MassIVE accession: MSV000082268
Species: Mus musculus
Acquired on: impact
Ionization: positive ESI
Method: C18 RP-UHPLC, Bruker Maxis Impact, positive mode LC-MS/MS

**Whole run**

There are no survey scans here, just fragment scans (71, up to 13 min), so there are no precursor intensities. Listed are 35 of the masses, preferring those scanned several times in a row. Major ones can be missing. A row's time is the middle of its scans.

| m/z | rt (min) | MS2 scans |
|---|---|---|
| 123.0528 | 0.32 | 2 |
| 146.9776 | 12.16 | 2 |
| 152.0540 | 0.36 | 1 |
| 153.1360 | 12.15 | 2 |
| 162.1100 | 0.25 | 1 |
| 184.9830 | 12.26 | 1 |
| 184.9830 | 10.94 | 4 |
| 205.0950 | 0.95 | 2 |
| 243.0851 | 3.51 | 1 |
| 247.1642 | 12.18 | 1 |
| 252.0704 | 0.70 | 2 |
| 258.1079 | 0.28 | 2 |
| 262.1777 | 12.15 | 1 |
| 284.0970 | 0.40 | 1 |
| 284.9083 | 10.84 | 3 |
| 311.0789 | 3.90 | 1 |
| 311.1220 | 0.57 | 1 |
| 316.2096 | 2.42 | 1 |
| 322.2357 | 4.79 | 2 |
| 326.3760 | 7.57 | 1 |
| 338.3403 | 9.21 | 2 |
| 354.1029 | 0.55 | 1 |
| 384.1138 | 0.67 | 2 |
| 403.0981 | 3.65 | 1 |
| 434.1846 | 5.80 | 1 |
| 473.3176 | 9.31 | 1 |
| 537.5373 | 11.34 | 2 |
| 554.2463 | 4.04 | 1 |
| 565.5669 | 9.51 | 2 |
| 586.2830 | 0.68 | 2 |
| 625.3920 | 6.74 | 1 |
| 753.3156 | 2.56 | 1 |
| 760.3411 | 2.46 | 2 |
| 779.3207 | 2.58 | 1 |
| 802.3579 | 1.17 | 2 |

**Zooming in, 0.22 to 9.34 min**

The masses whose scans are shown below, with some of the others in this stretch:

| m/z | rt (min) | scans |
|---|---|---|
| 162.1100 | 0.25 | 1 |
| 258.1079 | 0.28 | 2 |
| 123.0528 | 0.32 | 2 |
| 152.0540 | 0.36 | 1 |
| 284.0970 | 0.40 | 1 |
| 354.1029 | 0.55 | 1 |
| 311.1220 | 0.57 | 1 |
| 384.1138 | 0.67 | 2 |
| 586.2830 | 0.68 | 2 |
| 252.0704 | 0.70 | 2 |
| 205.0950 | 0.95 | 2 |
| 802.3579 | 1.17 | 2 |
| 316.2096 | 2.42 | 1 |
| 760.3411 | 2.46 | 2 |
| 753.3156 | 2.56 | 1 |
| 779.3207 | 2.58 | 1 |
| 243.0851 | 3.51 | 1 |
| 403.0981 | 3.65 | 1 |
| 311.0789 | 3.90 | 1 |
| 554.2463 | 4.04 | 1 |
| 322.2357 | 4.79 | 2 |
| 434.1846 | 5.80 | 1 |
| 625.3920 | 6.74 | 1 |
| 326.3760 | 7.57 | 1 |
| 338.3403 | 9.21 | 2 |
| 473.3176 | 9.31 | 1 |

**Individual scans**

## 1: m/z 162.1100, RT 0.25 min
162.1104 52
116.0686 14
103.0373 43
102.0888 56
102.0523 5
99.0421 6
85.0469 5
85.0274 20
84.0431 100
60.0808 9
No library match. No formula scored well. Neutral losses: C2H6O to 116.0686, C3H9N to 103.0373, C2H4O2 to 102.0888.

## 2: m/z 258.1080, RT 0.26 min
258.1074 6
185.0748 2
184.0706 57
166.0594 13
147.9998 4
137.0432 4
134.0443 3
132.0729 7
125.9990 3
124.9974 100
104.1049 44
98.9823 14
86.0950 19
Best ion formula, uncertain: C8H21NO6P+. A better scan would help confirm this. Some main peaks are unassigned, so the spectrum may be mixed.

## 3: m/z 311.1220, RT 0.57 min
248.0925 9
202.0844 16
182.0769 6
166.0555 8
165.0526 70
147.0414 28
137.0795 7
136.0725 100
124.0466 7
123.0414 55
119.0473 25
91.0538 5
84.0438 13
Neutral formula C14H18N2O6 ([M+H]+); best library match Glutamyltyrosine, SMILES NC(CCC(=O)NC(Cc1ccc(O)cc1)C(=O)O)C(=O)O.
Annotated peaks:
  84.0438 C4H6NO+
  91.0538 C7H7+ benzyl/tropylium
  202.0844 C12H12NO2+
  248.0925 C13H14NO4+ (CH5NO2 lost)

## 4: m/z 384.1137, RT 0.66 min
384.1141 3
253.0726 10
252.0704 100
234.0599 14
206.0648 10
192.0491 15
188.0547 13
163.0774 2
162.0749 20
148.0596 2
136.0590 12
Level 2: S-N6-succinyladenosine | C14H17N5O8 | [M+H]+ | c1(NC(CC(=O)O)C(=O)O)ncnc2c1ncn2C1OC(CO)C(O)C1O.
Annotated peaks:
  148.0596 C5H10NO4+
  162.0749 C6H12NO4+
  188.0547 C7H10NO5+
  192.0491 C6H10NO6+
  206.0648 C7H12NO6+
  384.1141 C14H18N5O8+ precursor

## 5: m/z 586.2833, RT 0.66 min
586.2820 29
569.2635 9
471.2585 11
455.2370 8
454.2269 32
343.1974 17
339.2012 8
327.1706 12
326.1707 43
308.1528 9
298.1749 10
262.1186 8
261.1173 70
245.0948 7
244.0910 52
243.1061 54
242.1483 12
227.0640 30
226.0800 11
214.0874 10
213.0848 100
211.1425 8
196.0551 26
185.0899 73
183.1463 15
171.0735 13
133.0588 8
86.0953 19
Likely formula C24H39N7O10 ([M+H]+, ion C24H40N7O10+).
Structure candidates for C24H39N7O10 [M+H]+, most likely first:
  CC(C)CC(NC(=O)C1CCCN1C(=O)C(N)CC(=O)O)C(=O)NC(CCC(N)=O)C(=O)NC(CC(N)=O)C(=O)O (in silico) (0.12)
  none of these (0.88)
Annotated peaks:
  86.0953 C5H12N+
  171.0735 C5H9N5O2+•
  185.0899 C6H11N5O2+•
  196.0551 C4H10N3O6+
  242.1483 C11H20N3O3+
  326.1707 C15H24N3O5+
  327.1706 C19H23N2O3+
  586.2820 C24H40N7O10+ precursor

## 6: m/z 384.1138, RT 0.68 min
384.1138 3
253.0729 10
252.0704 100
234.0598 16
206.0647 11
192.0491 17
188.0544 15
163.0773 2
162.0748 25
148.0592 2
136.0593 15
S-N6-succinyladenosine, C14H17N5O8, [M+H]+, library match (level 2). SMILES O=C(O)CC(Nc1ncnc2c1ncn2C1OC(CO)C(O)C1O)C(=O)O.
Annotated peaks:
  136.0593 C4H10NO4+
  148.0592 C5H10NO4+
  162.0748 C6H12NO4+
  188.0544 C7H10NO5+
  192.0491 C6H10NO6+
  206.0647 C7H12NO6+
  234.0598 C8H12NO7+
  384.1138 C14H18N5O8+ precursor

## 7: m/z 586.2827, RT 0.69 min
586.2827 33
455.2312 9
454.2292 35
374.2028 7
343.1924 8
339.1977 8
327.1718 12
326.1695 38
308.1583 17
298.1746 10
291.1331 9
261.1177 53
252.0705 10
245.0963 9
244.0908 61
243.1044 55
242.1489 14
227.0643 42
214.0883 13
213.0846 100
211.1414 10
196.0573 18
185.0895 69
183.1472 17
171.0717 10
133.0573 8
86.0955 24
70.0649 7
Likely formula C24H39N7O10 ([M+H]+, ion C24H40N7O10+). Class: Polypeptides.
Structure candidates for C24H39N7O10 [M+H]+, most likely first:
  CC(C)CC(NC(=O)C1CCCN1C(=O)C(N)CC(=O)O)C(=O)NC(CCC(N)=O)C(=O)NC(CC(N)=O)C(=O)O (in silico) (0.12)
  none of these (0.88)
Annotated peaks:
  70.0649 C4H8N+
  86.0955 C5H12N+
  185.0895 C6H11N5O2+•
  211.1414 C9H17N5O+•
  242.1489 C11H20N3O3+
  261.1177 C9H17N4O5+
  326.1695 C15H24N3O5+
  339.1977 C11H27N6O6+
  454.2292 C20H32N5O7+
  586.2827 C24H40N7O10+ precursor

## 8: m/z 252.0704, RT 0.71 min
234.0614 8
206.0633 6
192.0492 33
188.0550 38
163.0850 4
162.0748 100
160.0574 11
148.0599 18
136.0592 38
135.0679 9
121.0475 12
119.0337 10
Ion formula C9H10N5O4+; adduct and structure open.

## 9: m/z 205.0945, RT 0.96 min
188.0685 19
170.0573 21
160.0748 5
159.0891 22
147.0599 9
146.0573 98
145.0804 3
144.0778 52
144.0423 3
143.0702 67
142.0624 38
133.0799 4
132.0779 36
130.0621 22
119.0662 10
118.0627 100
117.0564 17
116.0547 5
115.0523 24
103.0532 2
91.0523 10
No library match. No formula scored well. Neutral losses: NH3 to 188.0685, H2O + NH3 to 170.0573, CH2O2 to 159.0891, C2H5NO2 to 130.0621.

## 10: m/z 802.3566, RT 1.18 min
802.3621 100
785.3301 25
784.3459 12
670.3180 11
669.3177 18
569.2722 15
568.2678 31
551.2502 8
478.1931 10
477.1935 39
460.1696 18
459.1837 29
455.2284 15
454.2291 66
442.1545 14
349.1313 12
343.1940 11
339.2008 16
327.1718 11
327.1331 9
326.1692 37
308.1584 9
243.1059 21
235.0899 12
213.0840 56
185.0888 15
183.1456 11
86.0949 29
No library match. No formula scored well. Neutral losses: NH3 to 785.3301, H2O to 784.3459.

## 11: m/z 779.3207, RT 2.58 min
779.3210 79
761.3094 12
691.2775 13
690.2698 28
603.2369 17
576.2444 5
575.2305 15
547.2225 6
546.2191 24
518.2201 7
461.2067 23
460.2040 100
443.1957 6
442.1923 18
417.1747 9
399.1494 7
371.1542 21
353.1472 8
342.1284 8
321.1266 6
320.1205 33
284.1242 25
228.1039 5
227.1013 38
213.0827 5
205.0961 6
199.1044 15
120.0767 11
Best ion formula, uncertain: C33H47N8O14+.
Structure candidates for C33H46N8O14 [M+H]+, most likely first:
  CC(NC(=O)C(CO)NC(=O)CNC(=O)C(CCC(=O)O)NC(=O)C1CCCN1C(=O)C(CC(=O)O)NC(=O)CNC(=O)C(N)Cc1ccccc1)C(=O)O (in silico) (0.15)
  none of these (0.85)
Annotated peaks:
  120.0767 C3H10N3O2+
  205.0961 C11H13N2O2+
  690.2698 C30H40N7O12+ (C3H7NO2 lost)
  761.3094 C33H45N8O13+ (H2O lost)
  779.3210 C33H47N8O14+ precursor

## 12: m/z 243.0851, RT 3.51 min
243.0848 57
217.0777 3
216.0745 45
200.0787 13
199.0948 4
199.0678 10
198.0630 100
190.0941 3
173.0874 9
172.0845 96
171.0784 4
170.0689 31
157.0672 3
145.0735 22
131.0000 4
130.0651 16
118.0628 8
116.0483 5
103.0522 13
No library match. No formula scored well. Neutral losses: HCN to 216.0745, HNCO to 200.0787, CH3NO to 198.0630.

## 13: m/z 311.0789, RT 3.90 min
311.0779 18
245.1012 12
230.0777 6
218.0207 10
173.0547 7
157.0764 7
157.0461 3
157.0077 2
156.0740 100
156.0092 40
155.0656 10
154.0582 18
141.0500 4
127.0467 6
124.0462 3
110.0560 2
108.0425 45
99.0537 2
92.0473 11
Likely Sulfadimethoxine, COc1cc(NS(=O)(=O)c2ccc(N)cc2)nc(OC)n1 (C12H14N4O4S, [M+H]+).

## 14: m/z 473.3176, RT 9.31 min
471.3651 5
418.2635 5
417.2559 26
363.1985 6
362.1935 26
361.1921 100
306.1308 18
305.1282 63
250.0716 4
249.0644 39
Likely formula C29H45O3P ([M+H]+, ion C29H46O3P+).
Structure candidates for C29H45O3P [M+H]+, most likely first:
  CC(C)(C)c1ccc(OP(C)(=O)Oc2ccc(C(C)(C)C)cc2C(C)(C)C)c(C(C)(C)C)c1 (0.25)
  bis(2,4-ditert-butylphenyl) methyl phosphite, COP(Oc1ccc(C(C)(C)C)cc1C(C)(C)C)Oc1ccc(C(C)(C)C)cc1C(C)(C)C (0.14)
  Cc1cc(C(C)(C)C)c(OP(O)Oc2ccc(C(C)(C)C)cc2C(C)(C)C)c(C(C)(C)C)c1 (0.11)
  none of these (0.50)
Annotated peaks:
  305.1282 C17H22O3P+
  361.1921 C21H30O3P+
  417.2559 C25H38O3P+ (C4H8 lost)

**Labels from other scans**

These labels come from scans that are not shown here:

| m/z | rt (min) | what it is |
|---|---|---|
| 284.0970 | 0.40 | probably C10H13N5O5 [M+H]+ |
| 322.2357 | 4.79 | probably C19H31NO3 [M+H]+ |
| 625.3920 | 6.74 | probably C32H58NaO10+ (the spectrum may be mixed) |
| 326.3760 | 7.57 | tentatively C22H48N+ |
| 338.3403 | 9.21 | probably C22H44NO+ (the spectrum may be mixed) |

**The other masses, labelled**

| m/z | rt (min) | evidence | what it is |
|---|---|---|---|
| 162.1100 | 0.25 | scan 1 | unlabelled |
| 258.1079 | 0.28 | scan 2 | tentatively C8H21NO6P+ (the spectrum may be mixed) |
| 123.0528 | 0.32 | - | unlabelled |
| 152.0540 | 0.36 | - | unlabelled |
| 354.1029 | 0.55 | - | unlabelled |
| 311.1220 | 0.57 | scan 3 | putatively Glutamyltyrosine, C14H18N2O6 [M+H]+ |
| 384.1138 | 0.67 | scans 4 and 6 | putatively S-N6-succinyladenosine, C14H17N5O8 [M+H]+ |
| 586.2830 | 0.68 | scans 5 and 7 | probably C24H39N7O10 [M+H]+ |
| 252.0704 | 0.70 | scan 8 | probably C9H10N5O4+ |
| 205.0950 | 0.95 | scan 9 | unlabelled |
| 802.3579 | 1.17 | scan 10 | unlabelled |
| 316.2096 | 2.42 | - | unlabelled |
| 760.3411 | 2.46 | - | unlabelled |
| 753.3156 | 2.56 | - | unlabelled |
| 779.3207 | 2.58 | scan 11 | tentatively C33H47N8O14+ |
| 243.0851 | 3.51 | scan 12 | unlabelled |
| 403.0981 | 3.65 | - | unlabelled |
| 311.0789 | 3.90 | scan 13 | likely Sulfadimethoxine, C12H14N4O4S [M+H]+, often an added standard |
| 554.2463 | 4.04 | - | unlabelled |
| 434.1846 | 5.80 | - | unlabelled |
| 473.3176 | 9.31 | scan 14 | probably C29H45O3P [M+H]+ |